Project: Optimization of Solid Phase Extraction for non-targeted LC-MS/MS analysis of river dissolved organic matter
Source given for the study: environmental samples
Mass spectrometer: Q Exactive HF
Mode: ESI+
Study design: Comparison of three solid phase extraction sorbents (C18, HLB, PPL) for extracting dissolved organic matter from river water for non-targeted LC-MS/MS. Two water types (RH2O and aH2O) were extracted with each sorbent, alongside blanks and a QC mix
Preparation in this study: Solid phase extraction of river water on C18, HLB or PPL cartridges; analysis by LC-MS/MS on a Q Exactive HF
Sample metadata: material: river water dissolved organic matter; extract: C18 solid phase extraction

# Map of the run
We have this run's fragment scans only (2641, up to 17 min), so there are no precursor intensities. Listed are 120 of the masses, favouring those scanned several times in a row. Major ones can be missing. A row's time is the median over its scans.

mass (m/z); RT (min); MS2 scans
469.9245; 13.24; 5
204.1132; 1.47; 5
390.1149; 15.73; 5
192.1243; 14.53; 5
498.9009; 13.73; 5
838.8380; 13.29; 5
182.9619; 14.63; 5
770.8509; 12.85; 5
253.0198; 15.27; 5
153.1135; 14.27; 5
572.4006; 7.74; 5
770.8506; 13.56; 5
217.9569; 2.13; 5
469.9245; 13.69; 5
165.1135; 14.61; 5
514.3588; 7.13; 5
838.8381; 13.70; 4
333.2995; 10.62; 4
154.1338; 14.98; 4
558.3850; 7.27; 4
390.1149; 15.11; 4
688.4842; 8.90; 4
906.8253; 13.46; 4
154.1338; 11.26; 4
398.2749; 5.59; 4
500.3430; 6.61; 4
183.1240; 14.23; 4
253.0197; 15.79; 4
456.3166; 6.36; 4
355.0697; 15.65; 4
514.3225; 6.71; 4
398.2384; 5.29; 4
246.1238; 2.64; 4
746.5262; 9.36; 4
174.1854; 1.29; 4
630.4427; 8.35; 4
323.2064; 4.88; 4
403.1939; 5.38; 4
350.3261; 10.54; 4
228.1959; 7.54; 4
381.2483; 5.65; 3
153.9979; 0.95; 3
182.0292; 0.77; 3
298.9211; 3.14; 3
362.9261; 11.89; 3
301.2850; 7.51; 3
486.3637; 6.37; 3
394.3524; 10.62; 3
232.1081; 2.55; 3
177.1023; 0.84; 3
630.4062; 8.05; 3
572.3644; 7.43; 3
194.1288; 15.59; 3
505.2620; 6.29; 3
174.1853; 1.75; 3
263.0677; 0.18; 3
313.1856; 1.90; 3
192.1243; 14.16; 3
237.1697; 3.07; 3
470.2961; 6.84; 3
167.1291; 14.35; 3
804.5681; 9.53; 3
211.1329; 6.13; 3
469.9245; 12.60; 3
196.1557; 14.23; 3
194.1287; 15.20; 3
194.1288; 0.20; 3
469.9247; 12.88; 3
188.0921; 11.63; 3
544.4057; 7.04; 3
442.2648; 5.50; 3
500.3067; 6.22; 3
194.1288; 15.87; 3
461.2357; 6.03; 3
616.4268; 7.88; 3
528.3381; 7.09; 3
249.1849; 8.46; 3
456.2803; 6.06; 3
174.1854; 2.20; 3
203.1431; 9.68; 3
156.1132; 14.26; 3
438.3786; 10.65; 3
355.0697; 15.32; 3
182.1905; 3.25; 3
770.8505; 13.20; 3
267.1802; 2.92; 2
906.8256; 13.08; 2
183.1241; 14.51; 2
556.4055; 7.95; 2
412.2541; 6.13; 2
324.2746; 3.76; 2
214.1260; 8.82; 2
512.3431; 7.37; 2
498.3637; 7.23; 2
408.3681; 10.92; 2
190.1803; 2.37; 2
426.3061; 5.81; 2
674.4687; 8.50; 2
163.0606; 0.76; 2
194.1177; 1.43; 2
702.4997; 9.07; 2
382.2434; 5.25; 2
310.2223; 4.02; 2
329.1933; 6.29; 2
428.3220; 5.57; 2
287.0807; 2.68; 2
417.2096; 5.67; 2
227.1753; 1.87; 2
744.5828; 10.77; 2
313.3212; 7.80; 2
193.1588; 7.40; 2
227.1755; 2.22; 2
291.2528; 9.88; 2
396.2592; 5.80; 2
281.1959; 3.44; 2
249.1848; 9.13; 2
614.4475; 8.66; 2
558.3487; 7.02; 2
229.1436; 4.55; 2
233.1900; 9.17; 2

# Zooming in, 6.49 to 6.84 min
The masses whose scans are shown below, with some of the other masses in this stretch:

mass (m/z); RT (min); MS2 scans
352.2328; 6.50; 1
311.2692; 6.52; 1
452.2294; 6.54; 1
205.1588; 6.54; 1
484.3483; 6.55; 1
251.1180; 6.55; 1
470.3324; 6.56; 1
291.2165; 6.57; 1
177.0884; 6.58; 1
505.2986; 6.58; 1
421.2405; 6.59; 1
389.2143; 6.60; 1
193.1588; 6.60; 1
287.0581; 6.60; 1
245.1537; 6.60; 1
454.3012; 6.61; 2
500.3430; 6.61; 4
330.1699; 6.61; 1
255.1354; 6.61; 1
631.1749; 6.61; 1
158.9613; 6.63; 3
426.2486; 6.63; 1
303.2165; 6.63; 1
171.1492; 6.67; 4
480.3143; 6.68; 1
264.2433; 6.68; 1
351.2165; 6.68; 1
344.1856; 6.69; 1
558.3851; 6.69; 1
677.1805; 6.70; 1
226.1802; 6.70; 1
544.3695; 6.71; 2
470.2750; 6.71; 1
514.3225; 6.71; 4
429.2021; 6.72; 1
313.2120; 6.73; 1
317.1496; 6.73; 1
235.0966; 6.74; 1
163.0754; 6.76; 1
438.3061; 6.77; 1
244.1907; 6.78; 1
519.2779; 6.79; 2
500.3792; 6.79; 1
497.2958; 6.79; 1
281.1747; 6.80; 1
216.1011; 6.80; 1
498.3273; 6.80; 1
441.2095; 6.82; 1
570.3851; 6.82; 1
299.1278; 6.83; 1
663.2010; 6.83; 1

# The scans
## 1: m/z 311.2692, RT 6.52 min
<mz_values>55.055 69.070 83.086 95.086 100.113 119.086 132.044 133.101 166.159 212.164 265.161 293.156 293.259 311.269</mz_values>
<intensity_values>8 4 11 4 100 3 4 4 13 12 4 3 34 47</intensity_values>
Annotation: Ion C18H35N2O2+, likely [M+H]+ of C18H34N2O2; structure open. Confidence 0.87.
Chance of each structure for C18H34N2O2 [M+H]+:
- 1,8-diazacycloicosane-9,20-dione, O=C1CCCCCCCCCCC(=O)NCCCCCCN1: 0.52
- not listed: 0.48
Fragment ions:
- 55.055 = C4H7+
- 69.070 = C5H9+
- 83.086 = C6H11+
- 100.113 = C6H14N+
- 166.159 = C11H20N+
- 212.164 = C12H22NO2+
- 293.259 = C18H33N2O+
- 311.269 = precursor

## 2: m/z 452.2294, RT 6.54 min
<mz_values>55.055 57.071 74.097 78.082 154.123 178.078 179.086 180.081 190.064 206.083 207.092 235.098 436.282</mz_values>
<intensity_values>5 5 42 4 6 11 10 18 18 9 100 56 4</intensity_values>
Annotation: [M+H]+ of C24H29N5O4, probably Valeryl-4-hydroxyvalsartan, CC(O)CCC(=O)N(Cc1ccc(-c2ccccc2-c2nn[nH]n2)cc1)C(C(=O)O)C(C)C. Confidence 0.90.
Chance of each structure for C24H29N5O4 [M+H]+:
- Valeryl-4-hydroxyvalsartan, CC(O)CCC(=O)N(Cc1ccc(-c2ccccc2-c2nn[nH]n2)cc1)C(C(=O)O)C(C)C: 0.90
- not listed: 0.10
Fragment ions:
- 55.055 = C4H7+
- 57.071 = C4H9+
- 74.097 = C4H12N+
- 154.123 = C9H16NO+
- 178.078 = C14H10+•
- 179.086 = C14H11+
- 180.081 = C13H10N+
- 190.064 = C14H8N+
- 207.092 = C14H11N2+
- 235.098 = C14H11N4+

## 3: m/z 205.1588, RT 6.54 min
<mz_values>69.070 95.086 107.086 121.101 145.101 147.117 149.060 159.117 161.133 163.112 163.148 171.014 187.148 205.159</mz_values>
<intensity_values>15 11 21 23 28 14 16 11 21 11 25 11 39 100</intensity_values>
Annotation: The ion is C14H21O+. Confidence 1.00.
Fragment ions:
- 69.070 = C5H9+
- 95.086 = C7H11+
- 107.086 = C8H11+
- 121.101 = C9H13+
- 145.101 = C11H13+
- 147.117 = C11H15+
- 159.117 = C12H15+
- 161.133 = C12H17+
- 163.112 = C11H15O+
- 163.148 = C12H19+
- 187.148 = C14H19+
- 205.159 = precursor

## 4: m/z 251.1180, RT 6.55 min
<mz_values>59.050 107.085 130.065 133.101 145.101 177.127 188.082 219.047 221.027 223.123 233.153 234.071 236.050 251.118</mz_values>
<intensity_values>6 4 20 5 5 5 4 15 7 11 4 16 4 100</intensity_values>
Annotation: Losses from the precursor: CO to 223.123. Small ions: 145.101 C11H13+, 133.101 C10H13+, 130.065 C9H8N+, 107.085 C8H11+, 59.050 C3H7O+. Commonly read as 130.065 (indole methylene), though other structures fit.

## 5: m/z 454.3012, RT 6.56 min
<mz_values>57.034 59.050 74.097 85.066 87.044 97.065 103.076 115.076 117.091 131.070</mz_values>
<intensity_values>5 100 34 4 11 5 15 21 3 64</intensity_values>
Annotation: Tentative composition C21H44NO9+. Confidence 0.64.
Fragment ions:
- 57.034 = C3H5O+
- 59.050 = C3H7O+
- 87.044 = C4H7O2+
- 97.065 = C6H9O+
- 103.076 = C5H11O2+
- 115.076 = C6H11O2+
- 131.070 = C6H11O3+

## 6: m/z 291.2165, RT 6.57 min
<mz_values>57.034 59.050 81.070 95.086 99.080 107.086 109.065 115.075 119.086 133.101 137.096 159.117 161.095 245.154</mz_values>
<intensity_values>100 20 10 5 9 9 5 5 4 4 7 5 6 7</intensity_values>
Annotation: Ion C15H31O5+, likely [M+H]+ of C15H30O5; structure open. Confidence 0.91.
Chance of each structure for C15H30O5 [M+H]+:
- C=CCOCC(C)OCC(C)OCC(C)OCC(C)O: 0.32
- not listed: 0.68
Fragment ions:
- 57.034 = C3H5O+
- 59.050 = C3H7O+
- 81.070 = C6H9+
- 95.086 = C7H11+
- 99.080 = C6H11O+
- 107.086 = C8H11+
- 109.065 = C7H9O+
- 115.075 = C6H11O2+
- 119.086 = C9H11+
- 133.101 = C10H13+
- 137.096 = C9H13O+
- 159.117 = C12H15+

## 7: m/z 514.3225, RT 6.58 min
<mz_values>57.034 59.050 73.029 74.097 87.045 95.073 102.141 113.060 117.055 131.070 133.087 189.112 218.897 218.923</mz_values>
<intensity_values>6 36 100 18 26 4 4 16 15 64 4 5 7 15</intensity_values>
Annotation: Ion C23H48NO11+, likely [M+NH4]+ of C23H44O11; structure open. Confidence 0.79.
Fragment ions:
- 57.034 = C3H5O+
- 59.050 = C3H7O+
- 73.029 = C3H5O2+
- 87.045 = C4H7O2+
- 113.060 = C6H9O2+
- 117.055 = C5H9O3+
- 131.070 = C6H11O3+
- 133.087 = C6H13O3+
- 189.112 = C9H17O4+

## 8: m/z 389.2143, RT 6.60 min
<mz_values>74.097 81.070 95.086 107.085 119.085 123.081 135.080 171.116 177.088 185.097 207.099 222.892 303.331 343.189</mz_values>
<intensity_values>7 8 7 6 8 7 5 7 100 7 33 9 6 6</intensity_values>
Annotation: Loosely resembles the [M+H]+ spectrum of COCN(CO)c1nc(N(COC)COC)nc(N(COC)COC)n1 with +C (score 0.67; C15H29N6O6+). Small ions: 123.081 C8H11O+, 119.085 C9H11+, 107.085 C8H11+, 95.086 C7H11+, 81.070 C6H9+, 74.097 C4H12N+.

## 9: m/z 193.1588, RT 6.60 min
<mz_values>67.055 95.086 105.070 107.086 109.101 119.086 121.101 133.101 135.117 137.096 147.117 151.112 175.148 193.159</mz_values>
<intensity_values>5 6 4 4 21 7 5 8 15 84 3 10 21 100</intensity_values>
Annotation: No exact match. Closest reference: Cashmeran, CC1C(C)(C)C2=C(C(=O)CCC2)C1(C)C ([M+H]+ 207.1743), shifted by -14.0157 (-CH2). That gives C13H20O ([M+H]+). Likely change: one CH2 fewer (demethylated form or lower homolog). The link is tentative.
Fragment ions:
- 67.055 = C5H7+
- 95.086 = C7H11+
- 105.070 = C8H9+
- 107.086 = C8H11+
- 109.101 = C8H13+
- 119.086 = C9H11+
- 121.101 = C9H13+
- 133.101 = C10H13+
- 135.117 = C10H15+
- 137.096 = C9H13O+
- 147.117 = C11H15+
- 151.112 = C10H15O+
- 175.148 = C13H19+
- 193.159 = precursor

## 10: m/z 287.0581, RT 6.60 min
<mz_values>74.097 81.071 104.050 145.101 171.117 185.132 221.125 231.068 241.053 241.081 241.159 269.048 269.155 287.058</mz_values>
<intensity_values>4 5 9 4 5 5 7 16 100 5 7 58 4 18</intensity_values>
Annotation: The ion is C15H12ClN2O2+. Confidence 0.99.
Fragment ions:
- 104.050 = C7H6N+
- 231.068 = C13H12ClN2+
- 241.053 = C14H10ClN2+
- 269.048 = C15H10ClN2O+
- 287.058 = precursor

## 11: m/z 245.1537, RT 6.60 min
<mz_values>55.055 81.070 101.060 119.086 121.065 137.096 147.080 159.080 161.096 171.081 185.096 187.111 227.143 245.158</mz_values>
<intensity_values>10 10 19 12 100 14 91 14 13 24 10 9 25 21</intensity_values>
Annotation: The ion is C16H21O2+. Confidence 1.00.
Fragment ions:
- 55.055 = C4H7+
- 81.070 = C6H9+
- 101.060 = C5H9O2+
- 119.086 = C9H11+
- 121.065 = C8H9O+
- 137.096 = C9H13O+
- 147.080 = C10H11O+
- 159.080 = C11H11O+
- 161.096 = C11H13O+
- 171.081 = C12H11O+
- 185.096 = C13H13O+
- 187.111 = C13H15O+
- 227.143 = C16H19O+

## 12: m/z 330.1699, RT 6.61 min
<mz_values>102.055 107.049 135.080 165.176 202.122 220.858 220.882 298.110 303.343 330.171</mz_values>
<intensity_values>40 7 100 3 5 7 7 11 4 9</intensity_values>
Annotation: Ion C19H24NO4+, likely [M+H]+ of C19H23NO4; structure open. Confidence 0.95.
Chance of each structure for C19H23NO4 [M+H]+:
- CC(C)(c1ccc(O)cc1)c1ccc(OCC(O)CNC=O)cc1 (in silico): 0.20
- not listed: 0.80
Fragment ions:
- 102.055 = C4H8NO2+
- 107.049 = C7H7O+
- 135.080 = C9H11O+
- 202.122 = C13H16NO+
- 330.171 = precursor

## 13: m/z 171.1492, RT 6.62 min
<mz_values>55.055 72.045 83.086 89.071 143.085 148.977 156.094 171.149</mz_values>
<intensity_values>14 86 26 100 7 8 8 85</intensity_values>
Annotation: Ion C9H19N2O+, likely [M+H]+ of C9H18N2O; structure open. Confidence 0.89.
Chance of each structure for C9H18N2O [M+H]+:
- 3-Cyclohexyl-1,1-dimethylurea, CN(C)C(=O)NC1CCCCC1: 0.24
- not listed: 0.76
Fragment ions:
- 55.055 = C4H7+
- 72.045 = C3H6NO+
- 83.086 = C6H11+
- 89.071 = C3H9N2O+
- 171.149 = precursor

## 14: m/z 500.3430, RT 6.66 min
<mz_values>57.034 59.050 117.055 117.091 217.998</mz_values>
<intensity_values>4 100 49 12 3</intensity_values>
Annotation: Ion C23H50NO10+, likely [M+NH4]+ of C23H46O10; structure open. Confidence 0.85.
Chance of each structure for C23H46O10 [M+NH4]+:
- CC(O)COC(C)COC(C)COC(C)COC(C)COC(C)COC(C)COCC(=O)O (in silico): 0.14
- CC(CO)OCC(C)OCC(C)OCC(C)OCC(C)OCC(C)OCC(C)OCC(=O)O (in silico): 0.04
- not listed: 0.82
Fragment ions:
- 57.034 = C3H5O+
- 59.050 = C3H7O+
- 117.055 = C5H9O3+
- 117.091 = C6H13O2+

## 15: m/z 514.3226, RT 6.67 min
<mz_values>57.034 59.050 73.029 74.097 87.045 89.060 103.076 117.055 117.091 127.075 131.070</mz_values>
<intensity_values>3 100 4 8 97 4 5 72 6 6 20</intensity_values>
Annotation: Ion C23H48NO11+, likely [M+NH4]+ of C23H44O11; structure open. Confidence 0.85.
Fragment ions:
- 59.050 = C3H7O+
- 87.045 = C4H7O2+
- 103.076 = C5H11O2+
- 117.055 = C5H9O3+
- 117.091 = C6H13O2+
- 127.075 = C7H11O2+
- 131.070 = C6H11O3+

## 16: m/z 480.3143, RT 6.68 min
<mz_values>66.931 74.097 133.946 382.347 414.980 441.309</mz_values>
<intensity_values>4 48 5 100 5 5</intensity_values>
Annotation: Tentative composition C27H46NO4S+. Confidence 0.66.
Fragment ions:
- 74.097 = C4H12N+
- 382.347 = C27H44N+

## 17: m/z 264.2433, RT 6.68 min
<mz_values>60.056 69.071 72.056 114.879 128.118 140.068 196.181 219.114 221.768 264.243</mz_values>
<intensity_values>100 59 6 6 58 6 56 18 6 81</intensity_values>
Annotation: Ion C16H30N3+, likely [M+H]+ of C16H29N3; structure open. Confidence 0.94.
Chance of each structure for C16H29N3 [M+H]+:
- 1,2,3-tris(3-methylbut-2-enyl)guanidine, CC(C)=CCN=C(NCC=C(C)C)NCC=C(C)C: 0.15
- CC(C)=CCNC(=N)N(CC=C(C)C)CC=C(C)C (in silico): 0.04
- not listed: 0.81
Fragment ions:
- 69.071 = C5H9+
- 128.118 = C6H14N3+
- 196.181 = C11H22N3+
- 264.243 = precursor

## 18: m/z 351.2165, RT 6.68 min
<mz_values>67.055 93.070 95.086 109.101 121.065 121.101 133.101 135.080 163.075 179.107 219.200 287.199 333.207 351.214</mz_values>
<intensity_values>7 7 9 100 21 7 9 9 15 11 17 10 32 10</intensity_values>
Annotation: Ion C20H31O5+, likely [M+H]+ of C20H30O5; structure open. Confidence 0.81.
Chance of each structure for C20H30O5 [M+H]+:
- Chalcolactone, CC1CC(C)C(O)C(C)C(=O)CC(=O)OC(C)C(C)C=CC=CC1=O: 0.24
- not listed: 0.76
Fragment ions:
- 67.055 = C5H7+
- 93.070 = C7H9+
- 95.086 = C7H11+
- 109.101 = C8H13+
- 121.065 = C8H9O+
- 121.101 = C9H13+
- 133.101 = C10H13+
- 135.080 = C9H11O+
- 163.075 = C10H11O2+
- 179.107 = C11H15O2+
- 333.207 = C20H29O4+
- 351.214 = precursor

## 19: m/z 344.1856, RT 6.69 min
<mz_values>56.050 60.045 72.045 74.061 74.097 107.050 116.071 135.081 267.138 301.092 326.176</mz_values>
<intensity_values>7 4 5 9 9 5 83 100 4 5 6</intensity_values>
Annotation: The ion is C20H26NO4+. Confidence 1.00.
Fragment ions:
- 56.050 = C3H6N+
- 60.045 = C2H6NO+
- 72.045 = C3H6NO+
- 74.061 = C3H8NO+
- 74.097 = C4H12N+
- 107.050 = C7H7O+
- 116.071 = C5H10NO2+
- 135.081 = C9H11O+
- 326.176 = C20H24NO3+

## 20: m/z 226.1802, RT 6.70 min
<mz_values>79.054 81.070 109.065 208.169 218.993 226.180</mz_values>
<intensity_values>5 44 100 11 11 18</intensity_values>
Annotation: Ion C13H24NO2+, likely [M+H]+ of C13H23NO2; structure open. Confidence 0.75.
Fragment ions:
- 79.054 = C6H7+
- 81.070 = C6H9+
- 109.065 = C7H9O+
- 208.169 = C13H22NO+
- 226.180 = precursor

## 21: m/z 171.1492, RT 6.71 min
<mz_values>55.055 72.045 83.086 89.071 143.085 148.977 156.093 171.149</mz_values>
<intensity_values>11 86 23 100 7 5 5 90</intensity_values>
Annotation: Ion C9H19N2O+, likely [M+H]+ of C9H18N2O; structure open. Confidence 0.90.
Chance of each structure for C9H18N2O [M+H]+:
- 3-Cyclohexyl-1,1-dimethylurea, CN(C)C(=O)NC1CCCCC1: 0.24
- not listed: 0.76
Fragment ions:
- 55.055 = C4H7+
- 72.045 = C3H6NO+
- 83.086 = C6H11+
- 89.071 = C3H9N2O+
- 171.149 = precursor

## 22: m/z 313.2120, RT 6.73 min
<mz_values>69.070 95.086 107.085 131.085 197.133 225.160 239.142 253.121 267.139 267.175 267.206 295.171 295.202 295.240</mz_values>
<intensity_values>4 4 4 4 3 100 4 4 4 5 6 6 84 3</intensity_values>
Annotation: The ion is C16H29N2O4+. Confidence 0.98.
Fragment ions:
- 69.070 = C5H9+
- 107.085 = C8H11+
- 131.085 = C10H11+
- 225.160 = C12H21N2O2+
- 295.202 = C16H27N2O3+

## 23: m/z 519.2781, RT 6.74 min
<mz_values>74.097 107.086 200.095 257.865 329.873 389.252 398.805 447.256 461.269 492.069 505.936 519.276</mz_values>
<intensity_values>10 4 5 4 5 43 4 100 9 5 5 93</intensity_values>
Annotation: Appears at about the same time as scan 7, and the two masses fit one molecule, C23H44O11, as [M+NH4]+ there and [M+Na]+ here. That would make the ion C23H44NaO11+.
Fragment ions:
- 107.086 = C8H11+
- 389.252 = C18H38NaO7+
- 447.256 = C20H40NaO9+
- 519.276 = precursor

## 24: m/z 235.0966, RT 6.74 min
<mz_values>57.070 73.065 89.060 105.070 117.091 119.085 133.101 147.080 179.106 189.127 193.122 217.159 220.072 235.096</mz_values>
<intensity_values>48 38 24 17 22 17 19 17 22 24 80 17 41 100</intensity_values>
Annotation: Tentative composition C13H15O4+. Confidence 0.81.
Fragment ions:
- 57.070 = C4H9+
- 73.065 = C4H9O+
- 89.060 = C4H9O2+
- 105.070 = C8H9+
- 119.085 = C9H11+
- 133.101 = C10H13+
- 147.080 = C10H11O+
- 179.106 = C11H15O2+
- 220.072 = C12H12O4+•
- 235.096 = precursor

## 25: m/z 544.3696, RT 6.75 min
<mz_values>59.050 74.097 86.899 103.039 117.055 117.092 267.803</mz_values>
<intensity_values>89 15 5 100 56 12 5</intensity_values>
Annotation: Tentative composition C25H54NO11+. Confidence 0.66.
Fragment ions:
- 59.050 = C3H7O+
- 103.039 = C4H7O3+
- 117.055 = C5H9O3+
- 117.092 = C6H13O2+

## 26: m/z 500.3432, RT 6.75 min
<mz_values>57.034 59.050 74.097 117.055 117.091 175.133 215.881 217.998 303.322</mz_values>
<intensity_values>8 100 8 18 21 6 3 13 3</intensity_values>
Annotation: Ion C23H50NO10+, likely [M+NH4]+ of C23H46O10; structure open. Confidence 0.82.
Chance of each structure for C23H46O10 [M+NH4]+:
- CC(O)COC(C)COC(C)COC(C)COC(C)COC(C)COC(C)COCC(=O)O (in silico): 0.14
- CC(CO)OCC(C)OCC(C)OCC(C)OCC(C)OCC(C)OCC(C)OCC(=O)O (in silico): 0.04
- not listed: 0.82
Fragment ions:
- 57.034 = C3H5O+
- 59.050 = C3H7O+
- 117.055 = C5H9O3+
- 117.091 = C6H13O2+
- 175.133 = C9H19O3+

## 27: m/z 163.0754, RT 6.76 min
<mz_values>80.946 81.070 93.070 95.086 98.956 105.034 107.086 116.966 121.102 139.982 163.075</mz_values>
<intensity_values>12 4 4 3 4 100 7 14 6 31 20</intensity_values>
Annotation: The ion is C10H11O2+. Confidence 1.00.
Chance of each structure for C10H10O2 [M+H]+:
- Allyl benzoate, C=CCOC(=O)c1ccccc1: 0.48
- Benzoylacetone, CC(=O)CC(=O)c1ccccc1: 0.17
- not listed: 0.35
Fragment ions:
- 105.034 = C7H5O+
- 107.086 = C8H11+
- 163.075 = precursor

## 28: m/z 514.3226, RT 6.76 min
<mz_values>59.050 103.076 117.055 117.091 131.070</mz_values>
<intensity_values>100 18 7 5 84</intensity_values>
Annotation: Ion C23H48NO11+, likely [M+NH4]+ of C23H44O11; structure open. Confidence 0.90.
Fragment ions:
- 59.050 = C3H7O+
- 103.076 = C5H11O2+
- 117.055 = C5H9O3+
- 117.091 = C6H13O2+
- 131.070 = C6H11O3+

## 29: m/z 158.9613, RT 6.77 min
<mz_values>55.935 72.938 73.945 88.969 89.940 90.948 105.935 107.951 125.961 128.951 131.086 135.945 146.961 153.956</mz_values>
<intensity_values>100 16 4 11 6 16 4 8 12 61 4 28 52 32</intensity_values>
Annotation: Reads as salt cluster ion. Confidence 0.80.

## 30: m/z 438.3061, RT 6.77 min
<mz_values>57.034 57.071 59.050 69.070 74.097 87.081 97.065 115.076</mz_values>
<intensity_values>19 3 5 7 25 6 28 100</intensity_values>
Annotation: Candidate ion formulas, none certain: C21H44NO8+ 0.53. Under C21H44NO8+: assigned ions: 115.076 C6H11O2+, 97.065 C6H9O+, 87.081 C5H11O+, 69.070 C5H9+, 59.050 C3H7O+, 57.034 C3H5O+.

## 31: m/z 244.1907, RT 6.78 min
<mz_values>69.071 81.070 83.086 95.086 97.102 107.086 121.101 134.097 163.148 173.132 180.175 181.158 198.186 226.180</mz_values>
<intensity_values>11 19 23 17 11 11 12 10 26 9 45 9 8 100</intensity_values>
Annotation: Ion C13H26NO3+, likely [M+H]+ of C13H25NO3; structure open. Confidence 0.98.
Chance of each structure for C13H25NO3 [M+H]+:
- 13-amino-13-oxotridecanoic acid, NC(=O)CCCCCCCCCCCC(=O)O (in silico): 0.21
- not listed: 0.79
Fragment ions:
- 69.071 = C5H9+
- 81.070 = C6H9+
- 83.086 = C6H11+
- 95.086 = C7H11+
- 97.102 = C7H13+
- 107.086 = C8H11+
- 121.101 = C9H13+
- 134.097 = C9H12N+
- 163.148 = C12H19+
- 173.132 = C13H17+
- 180.175 = C12H22N+
- 181.158 = C12H21O+
- 198.186 = C12H24NO+
- 226.180 = C13H24NO2+

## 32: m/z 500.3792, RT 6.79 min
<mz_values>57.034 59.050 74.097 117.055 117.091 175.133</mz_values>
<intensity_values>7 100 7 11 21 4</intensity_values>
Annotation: [M+NH4]+ of C24H50O9, probably PPG (8), CC(O)COC(C)COC(C)COC(C)COC(C)COC(C)COC(C)COC(C)CO. Confidence 0.71.
Chance of each structure for C24H50O9 [M+NH4]+:
- PPG (8), CC(O)COC(C)COC(C)COC(C)COC(C)COC(C)COC(C)COC(C)CO: 0.71
- CC(O)COC(C)COC(C)COC(C)COCC(C)OCC(C)OCC(C)OCC(C)O: 0.06
- not listed: 0.23
Fragment ions:
- 57.034 = C3H5O+
- 59.050 = C3H7O+
- 117.055 = C5H9O3+
- 117.091 = C6H13O2+

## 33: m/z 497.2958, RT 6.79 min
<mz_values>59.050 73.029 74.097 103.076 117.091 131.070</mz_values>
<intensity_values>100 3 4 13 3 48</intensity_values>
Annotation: This mass peaks at the same time as that of scan 7, and the two masses fit one molecule, C23H44O11, as [M+NH4]+ there and [M+H]+ here. The ion is then C23H45O11+.
Fragment ions:
- 59.050 = C3H7O+
- 103.076 = C5H11O2+
- 131.070 = C6H11O3+

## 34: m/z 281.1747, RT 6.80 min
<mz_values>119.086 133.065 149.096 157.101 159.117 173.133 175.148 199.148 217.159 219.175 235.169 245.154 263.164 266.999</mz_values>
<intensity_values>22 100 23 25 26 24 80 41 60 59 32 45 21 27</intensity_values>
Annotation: Ion C16H25O4+, likely [M+H]+ of C16H24O4; structure open. Confidence 0.95.
Fragment ions:
- 119.086 = C9H11+
- 133.065 = C9H9O+
- 149.096 = C10H13O+
- 159.117 = C12H15+
- 173.133 = C13H17+
- 175.148 = C13H19+
- 199.148 = C15H19+
- 217.159 = C15H21O+
- 219.175 = C15H23O+
- 235.169 = C15H23O2+
- 245.154 = C16H21O2+
- 263.164 = C16H23O3+

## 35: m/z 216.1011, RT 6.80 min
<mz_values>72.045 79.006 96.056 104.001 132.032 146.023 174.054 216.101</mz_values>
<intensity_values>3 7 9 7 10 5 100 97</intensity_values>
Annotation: Atrazine, C8H14ClN5, [M+H]+, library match (level 2). SMILES CCNc1nc(Cl)nc(NC(C)C)n1 Isomers are not excluded.
Fragment ions:
- 96.056 = C4H6N3+
- 132.032 = C4H7ClN3+
- 174.054 = C5H9ClN5+
- 216.101 = precursor

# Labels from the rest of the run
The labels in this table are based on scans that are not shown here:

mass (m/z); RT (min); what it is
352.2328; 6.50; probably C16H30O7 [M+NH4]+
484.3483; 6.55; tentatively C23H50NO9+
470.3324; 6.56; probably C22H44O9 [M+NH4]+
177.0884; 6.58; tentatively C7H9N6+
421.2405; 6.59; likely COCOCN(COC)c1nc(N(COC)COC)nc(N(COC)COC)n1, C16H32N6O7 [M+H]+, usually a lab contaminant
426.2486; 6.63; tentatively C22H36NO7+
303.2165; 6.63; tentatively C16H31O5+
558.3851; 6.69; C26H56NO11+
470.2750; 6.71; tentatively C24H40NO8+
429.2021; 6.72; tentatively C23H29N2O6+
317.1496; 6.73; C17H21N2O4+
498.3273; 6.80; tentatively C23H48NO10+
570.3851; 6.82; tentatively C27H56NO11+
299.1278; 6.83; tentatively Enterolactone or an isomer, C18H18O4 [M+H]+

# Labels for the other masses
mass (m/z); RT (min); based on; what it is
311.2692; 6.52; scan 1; probably C18H34N2O2 [M+H]+
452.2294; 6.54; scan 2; likely Valeryl-4-hydroxyvalsartan, C24H29N5O4 [M+H]+
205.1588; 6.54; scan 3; C14H21O+
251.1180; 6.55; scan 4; unknown
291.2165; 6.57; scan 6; probably C15H30O5 [M+H]+
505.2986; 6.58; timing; probably [M+Na]+ of the molecule that gives 500.3430 (C23H46O10)
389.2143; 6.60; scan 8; unknown
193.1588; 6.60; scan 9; probably C13H20O [M+H]+
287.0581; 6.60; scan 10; C15H12ClN2O2+
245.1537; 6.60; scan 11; C16H21O2+
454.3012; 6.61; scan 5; tentatively C21H44NO9+
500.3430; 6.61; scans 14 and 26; probably C23H46O10 [M+NH4]+
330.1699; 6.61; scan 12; probably C19H23NO4 [M+H]+
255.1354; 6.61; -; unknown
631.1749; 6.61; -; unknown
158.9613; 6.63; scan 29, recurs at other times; probably a salt cluster ion (perhaps background, or a peak's tail)
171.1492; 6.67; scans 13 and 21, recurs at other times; probably C9H18N2O [M+H]+ (perhaps background, or a peak's tail)
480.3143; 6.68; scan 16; tentatively C27H46NO4S+
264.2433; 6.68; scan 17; probably C16H29N3 [M+H]+
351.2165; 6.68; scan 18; probably C20H30O5 [M+H]+
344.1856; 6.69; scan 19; C20H26NO4+
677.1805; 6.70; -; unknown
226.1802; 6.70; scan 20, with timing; probably [M+H-H2O]+ of the molecule that gives 244.1907 (C13H25NO3)
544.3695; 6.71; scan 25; tentatively C25H54NO11+
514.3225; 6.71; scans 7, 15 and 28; probably C23H44O11 [M+NH4]+
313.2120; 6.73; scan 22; C16H29N2O4+
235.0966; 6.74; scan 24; tentatively C13H15O4+
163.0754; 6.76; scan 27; C10H11O2+
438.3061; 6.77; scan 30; unknown
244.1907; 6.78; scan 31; probably C13H25NO3 [M+H]+
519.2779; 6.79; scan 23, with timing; probably [M+Na]+ of the molecule that gives 514.3225 (C23H44O11)
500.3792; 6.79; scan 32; likely PPG (8), C24H50O9 [M+NH4]+, usually a lab contaminant
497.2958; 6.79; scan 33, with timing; probably [M+H]+ of the molecule that gives 514.3225 (C23H44O11)
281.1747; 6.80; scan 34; probably C16H24O4 [M+H]+
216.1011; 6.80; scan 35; putatively Atrazine, C8H14ClN5 [M+H]+
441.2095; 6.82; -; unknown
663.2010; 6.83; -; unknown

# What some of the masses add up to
- At 6.61 min, 2 masses probably come from one molecule, C23H46O10: 500.3430 [M+NH4]+ and 505.2986 [M+Na]+.
- At 6.71 min, 3 masses probably come from one molecule, C23H44O11: 514.3225 [M+NH4]+, 497.2958 [M+H]+ and 519.2779 [M+Na]+.
- At 6.78 min, 2 masses probably come from one molecule, C13H25NO3: 244.1907 [M+H]+ and 226.1802 [M+H-H2O]+.